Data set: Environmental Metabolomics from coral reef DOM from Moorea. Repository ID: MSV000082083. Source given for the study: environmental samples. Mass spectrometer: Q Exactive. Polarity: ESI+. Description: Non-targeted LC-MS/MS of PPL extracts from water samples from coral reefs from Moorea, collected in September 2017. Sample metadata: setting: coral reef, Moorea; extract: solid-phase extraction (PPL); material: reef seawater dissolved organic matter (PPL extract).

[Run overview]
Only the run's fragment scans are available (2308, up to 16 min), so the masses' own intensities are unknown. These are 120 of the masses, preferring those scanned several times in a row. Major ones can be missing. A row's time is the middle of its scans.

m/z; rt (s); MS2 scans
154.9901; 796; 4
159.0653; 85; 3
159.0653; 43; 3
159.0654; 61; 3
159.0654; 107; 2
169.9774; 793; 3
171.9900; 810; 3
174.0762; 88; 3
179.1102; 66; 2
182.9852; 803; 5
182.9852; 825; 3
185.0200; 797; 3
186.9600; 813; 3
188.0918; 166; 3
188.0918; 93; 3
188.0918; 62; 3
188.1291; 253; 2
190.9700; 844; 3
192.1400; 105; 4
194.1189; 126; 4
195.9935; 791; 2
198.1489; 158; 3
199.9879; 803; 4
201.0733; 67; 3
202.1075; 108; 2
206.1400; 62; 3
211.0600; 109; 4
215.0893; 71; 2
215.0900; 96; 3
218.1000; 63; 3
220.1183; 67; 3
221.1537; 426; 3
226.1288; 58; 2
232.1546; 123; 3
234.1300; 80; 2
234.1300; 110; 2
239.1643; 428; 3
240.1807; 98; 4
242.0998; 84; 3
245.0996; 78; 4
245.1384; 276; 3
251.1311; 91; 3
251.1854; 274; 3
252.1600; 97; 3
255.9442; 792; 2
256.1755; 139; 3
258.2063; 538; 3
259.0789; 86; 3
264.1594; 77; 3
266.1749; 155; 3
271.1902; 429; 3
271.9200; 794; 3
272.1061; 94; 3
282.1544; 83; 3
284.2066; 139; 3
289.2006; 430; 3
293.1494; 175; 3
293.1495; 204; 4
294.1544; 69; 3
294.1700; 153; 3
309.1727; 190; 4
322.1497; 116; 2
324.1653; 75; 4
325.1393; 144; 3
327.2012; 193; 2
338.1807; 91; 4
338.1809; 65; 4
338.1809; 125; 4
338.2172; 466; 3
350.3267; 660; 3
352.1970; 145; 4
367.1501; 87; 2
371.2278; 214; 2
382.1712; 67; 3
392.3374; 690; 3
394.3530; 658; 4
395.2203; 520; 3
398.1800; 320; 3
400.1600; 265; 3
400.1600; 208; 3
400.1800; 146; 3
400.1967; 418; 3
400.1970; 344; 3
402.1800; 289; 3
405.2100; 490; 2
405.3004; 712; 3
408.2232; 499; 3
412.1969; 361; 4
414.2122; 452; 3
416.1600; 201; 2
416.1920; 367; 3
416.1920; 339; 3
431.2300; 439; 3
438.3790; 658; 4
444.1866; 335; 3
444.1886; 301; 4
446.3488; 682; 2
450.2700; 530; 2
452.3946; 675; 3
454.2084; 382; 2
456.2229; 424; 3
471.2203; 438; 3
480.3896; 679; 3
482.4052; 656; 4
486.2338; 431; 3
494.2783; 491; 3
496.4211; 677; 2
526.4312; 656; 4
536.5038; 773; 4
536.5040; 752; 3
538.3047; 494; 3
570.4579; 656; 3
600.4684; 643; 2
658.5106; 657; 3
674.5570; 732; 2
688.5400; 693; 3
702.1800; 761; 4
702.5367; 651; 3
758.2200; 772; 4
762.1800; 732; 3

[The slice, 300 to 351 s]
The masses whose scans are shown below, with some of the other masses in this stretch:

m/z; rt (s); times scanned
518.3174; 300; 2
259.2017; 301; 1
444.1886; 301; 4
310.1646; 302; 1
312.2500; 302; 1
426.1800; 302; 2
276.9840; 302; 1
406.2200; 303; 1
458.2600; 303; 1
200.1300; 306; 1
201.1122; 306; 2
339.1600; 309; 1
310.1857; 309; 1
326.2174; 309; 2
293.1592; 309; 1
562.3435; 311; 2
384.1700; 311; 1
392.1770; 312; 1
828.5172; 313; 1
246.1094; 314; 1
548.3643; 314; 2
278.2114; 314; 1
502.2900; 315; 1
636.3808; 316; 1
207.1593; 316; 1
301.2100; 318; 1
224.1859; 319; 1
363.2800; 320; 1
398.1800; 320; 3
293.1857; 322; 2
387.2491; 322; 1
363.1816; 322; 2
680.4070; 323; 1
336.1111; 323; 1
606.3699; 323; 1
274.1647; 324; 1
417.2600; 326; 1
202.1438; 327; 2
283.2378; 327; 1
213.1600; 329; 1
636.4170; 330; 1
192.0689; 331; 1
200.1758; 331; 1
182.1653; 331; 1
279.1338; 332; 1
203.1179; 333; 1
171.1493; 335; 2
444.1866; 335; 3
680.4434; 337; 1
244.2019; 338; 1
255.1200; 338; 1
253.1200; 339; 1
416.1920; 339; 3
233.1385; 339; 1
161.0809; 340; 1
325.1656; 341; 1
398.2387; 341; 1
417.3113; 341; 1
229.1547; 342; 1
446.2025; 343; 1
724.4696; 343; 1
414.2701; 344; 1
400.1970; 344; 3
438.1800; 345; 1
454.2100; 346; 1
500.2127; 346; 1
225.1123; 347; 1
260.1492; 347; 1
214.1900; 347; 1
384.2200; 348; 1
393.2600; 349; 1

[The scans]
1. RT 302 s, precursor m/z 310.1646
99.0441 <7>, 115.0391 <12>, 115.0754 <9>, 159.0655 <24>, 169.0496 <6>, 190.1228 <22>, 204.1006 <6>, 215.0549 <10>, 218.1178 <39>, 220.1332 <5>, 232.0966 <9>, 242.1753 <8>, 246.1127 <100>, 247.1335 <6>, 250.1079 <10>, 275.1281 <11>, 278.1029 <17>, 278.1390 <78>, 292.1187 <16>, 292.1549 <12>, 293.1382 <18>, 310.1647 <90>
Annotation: Ion formula C16H24NO5+; adduct and structure open. Confidence 1.00.
Peaks:
  310.1647: precursor
  293.1382: C16H21O5+ (loss of NH3)
  292.1549: C16H22NO4+ (loss of H2O)
  278.1390: C15H20NO4+ (loss of CH4O)
  275.1281: C16H19O4+ (loss of H2O + NH3)
  250.1079: C13H16NO4+ (loss of C3H8O)
  247.1335: C15H19O3+ (loss of CH5NO2)
  246.1127: C14H16NO3+
  232.0966: C13H14NO3+
  220.1332: C13H18NO2+ (loss of C3H6O3)
  218.1178: C13H16NO2+ (loss of C3H8O3)
  190.1228: C12H16NO+
  169.0496: C8H9O4+
  159.0655: C7H11O4+
  115.0754: C6H11O2+
  115.0391: C5H7O3+
  99.0441: C5H7O2+

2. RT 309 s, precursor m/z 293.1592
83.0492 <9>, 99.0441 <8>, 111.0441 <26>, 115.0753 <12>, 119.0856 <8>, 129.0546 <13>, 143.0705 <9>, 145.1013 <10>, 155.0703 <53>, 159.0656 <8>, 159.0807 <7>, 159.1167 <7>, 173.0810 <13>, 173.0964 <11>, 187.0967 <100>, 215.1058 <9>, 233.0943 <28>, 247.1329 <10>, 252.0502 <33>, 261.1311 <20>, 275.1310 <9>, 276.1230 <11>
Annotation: C13H25O7+; most likely C13H24O7 as [M+H]+. No structure assigned. Confidence 0.94.
Peaks:
  187.0967: C9H15O4+
  173.0964: C12H13O+
  173.0810: C8H13O4+
  159.1167: C12H15+
  159.0807: C11H11O+
  159.0656: C7H11O4+
  155.0703: C8H11O3+
  145.1013: C11H13+
  143.0705: C7H11O3+
  129.0546: C6H9O3+
  119.0856: C9H11+
  115.0753: C6H11O2+
  111.0441: C6H7O2+
  99.0441: C5H7O2+
  83.0492: C5H7O+

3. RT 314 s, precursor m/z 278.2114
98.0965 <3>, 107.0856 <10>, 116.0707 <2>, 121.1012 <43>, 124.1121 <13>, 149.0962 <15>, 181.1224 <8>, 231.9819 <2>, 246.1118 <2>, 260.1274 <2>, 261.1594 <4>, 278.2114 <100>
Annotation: Ion formula C17H28NO2+; adduct and structure open. Confidence 0.99.
Peaks:
  278.2114: precursor
  181.1224: C11H17O2+ (loss of C6H11N)
  149.0962: C10H13O+
  124.1121: C8H14N+
  121.1012: C9H13+
  116.0707: C5H10NO2+
  107.0856: C8H11+
  98.0965: C6H12N+

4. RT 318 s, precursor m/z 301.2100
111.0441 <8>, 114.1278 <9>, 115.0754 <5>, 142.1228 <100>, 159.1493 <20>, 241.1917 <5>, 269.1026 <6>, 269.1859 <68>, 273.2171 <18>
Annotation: Fragments with one fitting formula: 159.1493 C8H19N2O+, 114.1278 C7H16N+.

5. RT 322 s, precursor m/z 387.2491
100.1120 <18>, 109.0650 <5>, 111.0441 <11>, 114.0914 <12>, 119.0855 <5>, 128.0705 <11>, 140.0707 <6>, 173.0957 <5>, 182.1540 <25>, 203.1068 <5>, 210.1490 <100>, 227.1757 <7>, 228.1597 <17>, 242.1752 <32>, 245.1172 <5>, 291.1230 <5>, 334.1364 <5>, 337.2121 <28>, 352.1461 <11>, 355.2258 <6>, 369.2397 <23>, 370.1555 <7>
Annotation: C19H35N2O6+; most likely C19H34N2O6 as [M+H]+. No structure assigned. Confidence 0.95.
Peaks:
  369.2397: C19H33N2O5+ (loss of H2O)
  337.2121: C18H29N2O4+
  242.1752: C13H24NO3+
  228.1597: C12H22NO3+
  227.1757: C12H23N2O2+
  210.1490: C12H20NO2+
  203.1068: C13H15O2+
  182.1540: C11H20NO+
  173.0957: C12H13O+
  140.0707: C7H10NO2+
  128.0705: C6H10NO2+
  119.0855: C9H11+
  114.0914: C6H12NO+
  111.0441: C6H7O2+
  109.0650: C7H9O+
  100.1120: C6H14N+

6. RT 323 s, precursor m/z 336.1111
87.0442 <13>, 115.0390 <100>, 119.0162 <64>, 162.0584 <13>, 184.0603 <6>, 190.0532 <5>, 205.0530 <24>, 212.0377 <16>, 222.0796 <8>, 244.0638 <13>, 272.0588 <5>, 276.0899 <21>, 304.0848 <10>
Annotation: C13H22NO7S+; most likely C13H21NO7S as [M+H]+. No structure assigned. Confidence 0.99. Likely class: Carboxylic acids and derivatives.
Peaks:
  304.0848: C12H18NO6S+ (loss of CH4O)
  276.0899: C11H18NO5S+ (loss of C2H4O2)
  272.0588: C11H14NO5S+
  244.0638: C10H14NO4S+ (loss of C3H8O3)
  222.0796: C8H16NO4S+
  205.0530: C8H13O4S+
  190.0532: C7H12NO3S+
  184.0603: C8H10NO4+
  162.0584: C6H12NO2S+
  119.0162: C4H7O2S+
  115.0390: C5H7O3+
  87.0442: C4H7O2+
Candidates for C13H21NO7S [M+H]+, with the chance of each:
  17% COC(=O)CCSCC(NC(=O)CCC(=O)OC)C(=O)OC (in silico)
  83% other

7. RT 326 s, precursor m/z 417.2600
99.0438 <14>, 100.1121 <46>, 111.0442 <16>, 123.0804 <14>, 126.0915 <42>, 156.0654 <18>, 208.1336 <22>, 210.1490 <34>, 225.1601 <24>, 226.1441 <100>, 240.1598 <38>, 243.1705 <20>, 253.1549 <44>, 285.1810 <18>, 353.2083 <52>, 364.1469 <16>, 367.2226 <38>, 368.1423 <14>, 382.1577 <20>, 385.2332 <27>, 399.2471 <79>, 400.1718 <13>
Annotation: Ion formula probably C20H37N2O7+. Confidence 0.66.
Peaks:
  385.2332: C19H33N2O6+ (loss of CH4O)
  367.2226: C19H31N2O5+
  353.2083: C18H29N2O5+
  285.1810: C14H25N2O4+
  253.1549: C13H21N2O3+
  243.1705: C12H23N2O3+
  240.1598: C13H22NO3+
  226.1441: C12H20NO3+
  225.1601: C12H21N2O2+
  210.1490: C12H20NO2+
  208.1336: C12H18NO2+
  156.0654: C7H10NO3+
  126.0915: C7H12NO+
  123.0804: C8H11O+
  111.0442: C6H7O2+
  100.1121: C6H14N+
  99.0438: C5H7O2+

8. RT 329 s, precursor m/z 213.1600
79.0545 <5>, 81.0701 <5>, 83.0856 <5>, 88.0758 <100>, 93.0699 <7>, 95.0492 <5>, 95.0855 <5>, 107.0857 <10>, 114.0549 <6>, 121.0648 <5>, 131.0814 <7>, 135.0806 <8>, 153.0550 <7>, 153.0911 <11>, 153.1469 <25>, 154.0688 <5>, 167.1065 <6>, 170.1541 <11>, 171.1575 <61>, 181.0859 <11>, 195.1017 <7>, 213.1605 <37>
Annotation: C11H21N2O2+; most likely C11H20N2O2 as [M+H]+. No structure assigned. Confidence 0.95.
Peaks:
  213.1605: precursor
  170.1541: C10H20NO+ (loss of HNCO)
  167.1065: C10H15O2+ (loss of CH6N2)
  153.0911: C9H13O2+ (loss of C2H8N2)
  135.0806: C9H11O+
  131.0814: C5H11N2O2+ (loss of C6H10)
  121.0648: C8H9O+
  114.0549: C5H8NO2+ (loss of C6H13N)
  107.0857: C8H11+
  95.0855: C7H11+
  95.0492: C6H7O+
  93.0699: C7H9+
  88.0758: C4H10NO+
  83.0856: C6H11+
  81.0701: C6H9+
  79.0545: C6H7+
Candidates for C11H20N2O2 [M+H]+, with the chance of each:
  49% N-cyclohexylmorpholine-4-carboxamide, O=C(NC1CCCCC1)N1CCOCC1
  51% other

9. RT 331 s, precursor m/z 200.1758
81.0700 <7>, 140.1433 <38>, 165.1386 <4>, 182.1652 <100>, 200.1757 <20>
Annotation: Ion formula C10H22N3O+; adduct and structure open. Confidence 1.00.
Peaks:
  200.1757: precursor
  182.1652: C10H20N3+ (loss of H2O)
  165.1386: C10H17N2+ (loss of H2O + NH3)
  140.1433: C9H18N+ (loss of CH4N2O)
  81.0700: C6H9+

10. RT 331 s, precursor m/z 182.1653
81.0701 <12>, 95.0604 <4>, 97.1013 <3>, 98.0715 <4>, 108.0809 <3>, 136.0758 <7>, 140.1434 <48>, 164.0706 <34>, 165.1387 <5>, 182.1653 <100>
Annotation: Ion formula C10H20N3+; adduct and structure open. Confidence 1.00.
Peaks:
  182.1653: precursor
  165.1387: C10H17N2+ (loss of NH3)
  140.1434: C9H18N+ (loss of CH2N2)
  108.0809: C7H10N+ (loss of C3H10N2)
  98.0715: C4H8N3+ (loss of C6H12)
  97.1013: C7H13+ (loss of C3H7N3)
  95.0604: C5H7N2+ (loss of C5H13N)
  81.0701: C6H9+

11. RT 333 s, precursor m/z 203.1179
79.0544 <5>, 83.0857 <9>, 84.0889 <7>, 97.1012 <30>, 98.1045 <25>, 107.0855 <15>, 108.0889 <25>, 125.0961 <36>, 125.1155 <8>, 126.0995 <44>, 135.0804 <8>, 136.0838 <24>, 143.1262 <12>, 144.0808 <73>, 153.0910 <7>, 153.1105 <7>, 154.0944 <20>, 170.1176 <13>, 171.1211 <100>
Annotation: C12H15N2O+; most likely C12H14N2O as [M+H]+. No structure assigned. Much of the strong signal is not assigned to this ion.

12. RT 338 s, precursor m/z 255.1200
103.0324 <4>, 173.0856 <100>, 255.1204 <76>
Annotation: Ion formula probably C11H20NaO5+. This scan alone may not settle the call.

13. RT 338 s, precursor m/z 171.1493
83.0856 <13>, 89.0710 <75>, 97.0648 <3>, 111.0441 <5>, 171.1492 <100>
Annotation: C9H19N2O+; most likely C9H18N2O as [M+H]+. No structure assigned. Confidence 0.89.
Peaks:
  171.1492: precursor
  97.0648: C6H9O+ (loss of C3H10N2)
  89.0710: C3H9N2O+ (loss of C6H10)
  83.0856: C6H11+ (loss of C3H8N2O)
Candidates for C9H18N2O [M+H]+, with the chance of each:
  14% 3-Cyclohexyl-1,1-dimethylurea, CN(C)C(=O)NC1CCCCC1
  5% 1-Cyclohexyl-3-ethylurea, CCNC(=O)NC1CCCCC1
  81% other

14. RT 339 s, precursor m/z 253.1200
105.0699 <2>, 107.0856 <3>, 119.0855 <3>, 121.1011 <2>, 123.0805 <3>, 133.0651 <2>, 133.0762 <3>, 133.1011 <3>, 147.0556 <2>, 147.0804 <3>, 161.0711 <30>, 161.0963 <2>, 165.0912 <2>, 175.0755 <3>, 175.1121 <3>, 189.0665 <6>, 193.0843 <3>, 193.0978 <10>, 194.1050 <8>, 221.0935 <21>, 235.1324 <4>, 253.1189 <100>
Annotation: Precursor loses CH4O to 221.0935, C2H4O2 to 193.0978. Fragments with one fitting formula: 133.1011 C10H13+, 133.0762 C8H9N2+, 123.0805 C8H11O+, 121.1011 C9H13+, 119.0855 C9H11+, 107.0856 C8H11+, 105.0699 C8H9+.

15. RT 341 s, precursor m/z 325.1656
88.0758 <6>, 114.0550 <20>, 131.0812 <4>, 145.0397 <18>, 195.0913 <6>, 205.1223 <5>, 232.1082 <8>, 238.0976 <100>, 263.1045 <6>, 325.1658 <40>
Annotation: Probably not a sample metabolite as such: calcium adduct ion, CaC12H28N3O3Na+. Confidence 0.56.

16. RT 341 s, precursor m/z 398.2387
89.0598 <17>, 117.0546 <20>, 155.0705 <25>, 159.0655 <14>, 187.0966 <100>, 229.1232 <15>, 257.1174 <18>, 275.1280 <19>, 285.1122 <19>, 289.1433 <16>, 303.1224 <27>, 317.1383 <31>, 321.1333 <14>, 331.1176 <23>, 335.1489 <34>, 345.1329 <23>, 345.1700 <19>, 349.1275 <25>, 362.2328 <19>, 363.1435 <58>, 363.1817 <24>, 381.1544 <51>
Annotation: Ion formula C17H36NO9+; adduct and structure open. This scan alone may not settle the call. Much of the strong signal is not assigned to this ion.

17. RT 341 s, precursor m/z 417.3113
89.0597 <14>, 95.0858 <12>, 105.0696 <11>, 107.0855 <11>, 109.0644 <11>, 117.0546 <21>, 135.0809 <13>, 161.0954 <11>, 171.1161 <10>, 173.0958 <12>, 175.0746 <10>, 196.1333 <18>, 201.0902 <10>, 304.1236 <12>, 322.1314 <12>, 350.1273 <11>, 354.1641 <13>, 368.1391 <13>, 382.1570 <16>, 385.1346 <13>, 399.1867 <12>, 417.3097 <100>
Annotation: Ion formula probably C25H41N2O3+. Confidence 0.57.
Peaks:
  417.3097: precursor
  201.0902: C13H13O2+
  196.1333: C11H18NO2+
  175.0746: C11H11O2+
  173.0958: C12H13O+
  171.1161: C13H15+
  161.0954: C11H13O+
  135.0809: C9H11O+
  117.0546: C5H9O3+
  109.0644: C7H9O+
  107.0855: C8H11+
  105.0696: C8H9+
  95.0858: C7H11+

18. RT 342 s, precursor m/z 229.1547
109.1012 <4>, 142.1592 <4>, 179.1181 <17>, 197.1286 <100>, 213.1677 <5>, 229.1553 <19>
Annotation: Tentatively Desthiobiotin methyl ester, COC(=O)CCCCCC1NC(=O)NC1C or a related isomer (C11H20N2O3, [M+H]+). Confidence 0.50.
Peaks:
  229.1553: precursor
  197.1286: C10H17N2O2+ (loss of CH4O)
  179.1181: C10H15N2O+
  142.1592: C9H20N+ (loss of C2HNO3)
  109.1012: C8H13+
Candidates for C11H20N2O3 [M+H]+, with the chance of each:
  27% Desthiobiotin methyl ester, COC(=O)CCCCCC1NC(=O)NC1C
  73% other

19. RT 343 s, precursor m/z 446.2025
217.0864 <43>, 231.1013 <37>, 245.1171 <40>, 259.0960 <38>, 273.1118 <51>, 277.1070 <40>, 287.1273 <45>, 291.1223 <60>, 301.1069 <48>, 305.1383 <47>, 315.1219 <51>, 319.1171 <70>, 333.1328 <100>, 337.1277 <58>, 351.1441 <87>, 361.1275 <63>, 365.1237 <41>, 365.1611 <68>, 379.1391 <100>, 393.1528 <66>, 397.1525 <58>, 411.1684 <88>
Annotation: C20H32NO10+; most likely C20H28O10 as [M+NH4]+. No structure assigned. Confidence 0.96.
Peaks:
  379.1391: C19H23O8+
  365.1611: C19H25O7+
  365.1237: C18H21O8+
  361.1275: C19H21O7+
  351.1441: C18H23O7+
  337.1277: C17H21O7+
  333.1328: C18H21O6+
  319.1171: C17H19O6+
  315.1219: C18H19O5+
  305.1383: C17H21O5+
  301.1069: C17H17O5+
  287.1273: C17H19O4+
  245.1171: C15H17O3+
  231.1013: C14H15O3+
  217.0864: C13H13O3+

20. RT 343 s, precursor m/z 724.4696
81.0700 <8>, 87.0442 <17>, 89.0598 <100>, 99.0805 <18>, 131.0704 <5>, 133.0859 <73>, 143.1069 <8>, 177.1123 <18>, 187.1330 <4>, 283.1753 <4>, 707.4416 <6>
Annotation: Ion formula probably C32H70NO16+. Confidence 0.59.
Peaks:
  707.4416: C32H67O16+ (loss of NH3)
  283.1753: C12H27O7+
  187.1330: C10H19O3+
  177.1123: C8H17O4+
  143.1069: C8H15O2+
  133.0859: C6H13O3+
  131.0704: C6H11O3+
  99.0805: C6H11O+
  89.0598: C4H9O2+
  87.0442: C4H7O2+
  81.0700: C6H9+
Candidates for C32H66O16 [M+NH4]+, with the chance of each:
  11% OCCOCCOCCOCCOCCOCCOCCOCCCCOCCOCCOCCOCCOCCOCCOCCO (in silico)
  4% CCOCCOCCOCCOCCOCCOCCOCCOCCOCCOCCOCCOCCOCCOCCOCCO
  85% other

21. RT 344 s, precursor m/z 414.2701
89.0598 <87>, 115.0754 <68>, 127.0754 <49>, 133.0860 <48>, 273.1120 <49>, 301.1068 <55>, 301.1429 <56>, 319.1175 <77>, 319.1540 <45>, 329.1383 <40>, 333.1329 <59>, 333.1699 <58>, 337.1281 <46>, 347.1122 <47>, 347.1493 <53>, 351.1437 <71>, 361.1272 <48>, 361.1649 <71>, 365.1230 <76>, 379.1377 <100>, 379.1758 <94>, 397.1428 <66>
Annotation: C18H40NO9+; most likely C18H36O9 as [M+NH4]+. No structure assigned. Much of the strong signal is not assigned to this ion.

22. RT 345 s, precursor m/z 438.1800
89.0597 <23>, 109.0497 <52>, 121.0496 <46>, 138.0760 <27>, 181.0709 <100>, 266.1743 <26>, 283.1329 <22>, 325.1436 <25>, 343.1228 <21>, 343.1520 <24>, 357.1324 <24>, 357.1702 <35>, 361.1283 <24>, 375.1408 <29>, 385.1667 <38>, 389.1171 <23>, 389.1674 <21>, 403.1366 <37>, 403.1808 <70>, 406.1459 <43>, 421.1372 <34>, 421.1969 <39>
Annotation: Fragments with one fitting formula: 121.0496 C4H9O4+, 109.0497 C3H9O4+, 89.0597 C4H9O2+. Possible markers: 89.0597 (polyethylene glycol unit).

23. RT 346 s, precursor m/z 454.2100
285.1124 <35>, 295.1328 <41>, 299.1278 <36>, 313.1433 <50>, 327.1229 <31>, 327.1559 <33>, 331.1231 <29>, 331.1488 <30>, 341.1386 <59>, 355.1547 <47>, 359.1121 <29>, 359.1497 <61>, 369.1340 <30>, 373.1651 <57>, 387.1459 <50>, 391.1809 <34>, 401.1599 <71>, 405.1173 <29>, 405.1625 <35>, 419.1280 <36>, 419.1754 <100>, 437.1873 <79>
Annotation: C22H32NO9+; most likely C22H28O9 as [M+NH4]+. No structure assigned.

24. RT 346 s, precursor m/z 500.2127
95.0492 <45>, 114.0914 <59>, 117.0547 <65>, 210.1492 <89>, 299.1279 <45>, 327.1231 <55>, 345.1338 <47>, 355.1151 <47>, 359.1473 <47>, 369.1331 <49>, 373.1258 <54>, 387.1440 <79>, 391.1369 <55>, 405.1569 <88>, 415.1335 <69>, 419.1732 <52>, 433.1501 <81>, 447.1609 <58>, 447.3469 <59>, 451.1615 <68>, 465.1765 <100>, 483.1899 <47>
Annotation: Ion formula C23H34NO11+; adduct and structure open. Confidence 0.99.
Peaks:
  465.1765: C23H29O10+ (loss of H2O + NH3)
  451.1615: C22H27O10+
  433.1501: C22H25O9+
  387.1440: C21H23O7+
  369.1331: C21H21O6+
  210.1492: C12H20NO2+
  117.0547: C5H9O3+
  95.0492: C6H7O+

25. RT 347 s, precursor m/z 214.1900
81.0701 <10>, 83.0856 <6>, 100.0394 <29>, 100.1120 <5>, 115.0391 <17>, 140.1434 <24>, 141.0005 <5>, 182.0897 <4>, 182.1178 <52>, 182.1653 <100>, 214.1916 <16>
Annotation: C11H24N3O+; most likely C11H23N3O as [M+H]+. No structure assigned. Confidence 0.71.
Peaks:
  214.1916: precursor
  182.1653: C10H20N3+ (loss of CH4O)
  140.1434: C9H18N+ (loss of C2H6N2O)
  100.1120: C6H14N+
  83.0856: C6H11+
  81.0701: C6H9+

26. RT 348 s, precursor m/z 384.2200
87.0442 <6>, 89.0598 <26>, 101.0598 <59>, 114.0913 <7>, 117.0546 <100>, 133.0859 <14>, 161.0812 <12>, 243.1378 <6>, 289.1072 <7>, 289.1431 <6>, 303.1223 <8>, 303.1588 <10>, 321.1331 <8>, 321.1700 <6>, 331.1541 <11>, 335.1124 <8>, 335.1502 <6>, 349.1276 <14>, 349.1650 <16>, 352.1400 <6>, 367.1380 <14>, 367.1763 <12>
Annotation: Fragments with one fitting formula: 133.0859 C6H13O3+, 117.0546 C5H9O3+, 114.0913 C6H12NO+, 101.0598 C5H9O2+, 89.0598 C4H9O2+, 87.0442 C4H7O2+. Possible markers: 89.0598 (polyethylene glycol unit). Tentative formulas, best first: C20H34NO4S+, score 0.40.

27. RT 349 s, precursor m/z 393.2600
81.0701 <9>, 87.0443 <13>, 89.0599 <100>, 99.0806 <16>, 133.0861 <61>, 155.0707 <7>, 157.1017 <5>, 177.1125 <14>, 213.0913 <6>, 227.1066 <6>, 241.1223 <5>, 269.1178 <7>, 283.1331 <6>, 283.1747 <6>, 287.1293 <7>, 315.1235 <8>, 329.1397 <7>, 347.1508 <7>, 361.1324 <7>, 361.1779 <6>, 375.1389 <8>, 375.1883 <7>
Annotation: Fragments with one fitting formula: 157.1017 C12H13+, 155.0707 C8H11O3+, 133.0861 C6H13O3+, 99.0806 C6H11O+, 89.0599 C4H9O2+, 87.0443 C4H7O2+, 81.0701 C6H9+. Possible markers: 133.0861 (polyethylene glycol unit), 89.0599 (polyethylene glycol unit). Tentative formulas, best first: C18H37N2O7+, score 0.15.

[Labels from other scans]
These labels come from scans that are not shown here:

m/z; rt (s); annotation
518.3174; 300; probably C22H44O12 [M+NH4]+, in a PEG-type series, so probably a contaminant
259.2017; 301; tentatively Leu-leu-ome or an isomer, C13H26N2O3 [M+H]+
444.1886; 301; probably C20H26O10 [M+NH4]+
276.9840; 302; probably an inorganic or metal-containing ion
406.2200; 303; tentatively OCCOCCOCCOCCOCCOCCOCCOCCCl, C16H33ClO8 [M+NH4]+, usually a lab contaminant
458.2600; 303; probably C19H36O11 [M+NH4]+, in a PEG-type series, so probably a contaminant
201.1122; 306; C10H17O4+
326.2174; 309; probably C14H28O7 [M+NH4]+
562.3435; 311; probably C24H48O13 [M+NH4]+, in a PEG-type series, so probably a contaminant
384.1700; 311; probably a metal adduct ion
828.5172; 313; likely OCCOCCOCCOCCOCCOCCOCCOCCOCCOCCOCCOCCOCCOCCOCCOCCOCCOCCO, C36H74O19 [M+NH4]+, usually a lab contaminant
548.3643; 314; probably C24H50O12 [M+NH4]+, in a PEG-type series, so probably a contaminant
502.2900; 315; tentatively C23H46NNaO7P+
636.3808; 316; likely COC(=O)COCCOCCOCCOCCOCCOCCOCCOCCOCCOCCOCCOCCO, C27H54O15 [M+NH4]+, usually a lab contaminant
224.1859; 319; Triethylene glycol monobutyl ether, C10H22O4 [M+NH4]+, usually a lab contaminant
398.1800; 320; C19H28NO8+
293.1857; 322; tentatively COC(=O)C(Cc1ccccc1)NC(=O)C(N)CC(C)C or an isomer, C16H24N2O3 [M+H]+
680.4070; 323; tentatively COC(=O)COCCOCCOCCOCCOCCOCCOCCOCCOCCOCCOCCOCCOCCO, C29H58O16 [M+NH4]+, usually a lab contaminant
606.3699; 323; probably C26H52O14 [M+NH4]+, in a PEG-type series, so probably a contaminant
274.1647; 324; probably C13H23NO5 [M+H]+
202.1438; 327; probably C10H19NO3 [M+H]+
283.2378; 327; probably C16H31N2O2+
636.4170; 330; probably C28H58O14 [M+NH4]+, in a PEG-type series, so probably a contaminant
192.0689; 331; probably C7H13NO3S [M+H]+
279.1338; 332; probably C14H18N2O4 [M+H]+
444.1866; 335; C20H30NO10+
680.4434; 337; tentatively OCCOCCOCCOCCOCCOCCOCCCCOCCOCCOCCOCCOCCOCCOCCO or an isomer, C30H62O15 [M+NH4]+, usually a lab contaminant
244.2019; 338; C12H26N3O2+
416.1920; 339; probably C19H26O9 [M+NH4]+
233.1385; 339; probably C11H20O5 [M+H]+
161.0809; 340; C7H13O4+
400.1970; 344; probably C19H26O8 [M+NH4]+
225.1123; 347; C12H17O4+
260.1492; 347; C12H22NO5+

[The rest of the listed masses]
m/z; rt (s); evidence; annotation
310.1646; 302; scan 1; C16H24NO5+
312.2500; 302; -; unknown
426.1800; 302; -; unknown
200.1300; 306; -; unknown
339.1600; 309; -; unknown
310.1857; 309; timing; probably [M+NH4]+ of the molecule that gives 293.1592 (C13H24O7)
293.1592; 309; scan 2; probably C13H24O7 [M+H]+
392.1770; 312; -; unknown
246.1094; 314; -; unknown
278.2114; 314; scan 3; C17H28NO2+
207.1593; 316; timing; probably [M+H]+ of the molecule that gives 224.1859 (Triethylene glycol monobutyl ether), usually a lab contaminant
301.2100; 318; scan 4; unknown
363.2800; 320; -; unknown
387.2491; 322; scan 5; probably C19H34N2O6 [M+H]+
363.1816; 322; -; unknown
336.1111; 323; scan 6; probably C13H21NO7S [M+H]+
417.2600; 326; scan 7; tentatively C20H37N2O7+
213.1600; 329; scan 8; probably C11H20N2O2 [M+H]+
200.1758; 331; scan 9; C10H22N3O+
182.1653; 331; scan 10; C10H20N3+
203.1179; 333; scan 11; probably C12H14N2O [M+H]+ (the spectrum may be mixed)
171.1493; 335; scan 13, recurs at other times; probably C9H18N2O [M+H]+ (perhaps background, or a peak's tail)
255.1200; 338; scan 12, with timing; probably [M+Na]+ of the molecule that gives 233.1385 (C11H20O5)
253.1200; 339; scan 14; unknown
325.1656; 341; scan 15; probably a calcium adduct ion
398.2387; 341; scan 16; probably C17H36NO9+ (the spectrum may be mixed), in a PEG-type series, so probably a contaminant
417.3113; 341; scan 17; tentatively C25H41N2O3+
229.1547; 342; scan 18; tentatively Desthiobiotin methyl ester or an isomer, C11H20N2O3 [M+H]+
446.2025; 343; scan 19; probably C20H28O10 [M+NH4]+
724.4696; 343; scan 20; tentatively C32H70NO16+, in a PEG-type series, so probably a contaminant
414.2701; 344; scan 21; probably C18H36O9 [M+NH4]+ (the spectrum may be mixed)
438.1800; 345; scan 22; unknown
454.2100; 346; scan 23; probably C22H28O9 [M+NH4]+
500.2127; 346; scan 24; C23H34NO11+
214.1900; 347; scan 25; probably C11H23N3O [M+H]+
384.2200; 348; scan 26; unknown
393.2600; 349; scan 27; unknown

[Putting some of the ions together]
- At 309 s, 2 masses probably come from one molecule, C13H24O7: 293.1592 [M+H]+ and 310.1857 [M+NH4]+.
- At 319 s, 2 masses probably come from one molecule, Triethylene glycol monobutyl ether (C10H22O4), usually a lab contaminant: 224.1859 [M+NH4]+ and 207.1593 [M+H]+.
- At 339 s, 2 masses probably come from one molecule, C11H20O5: 233.1385 [M+H]+ and 255.1200 [M+Na]+.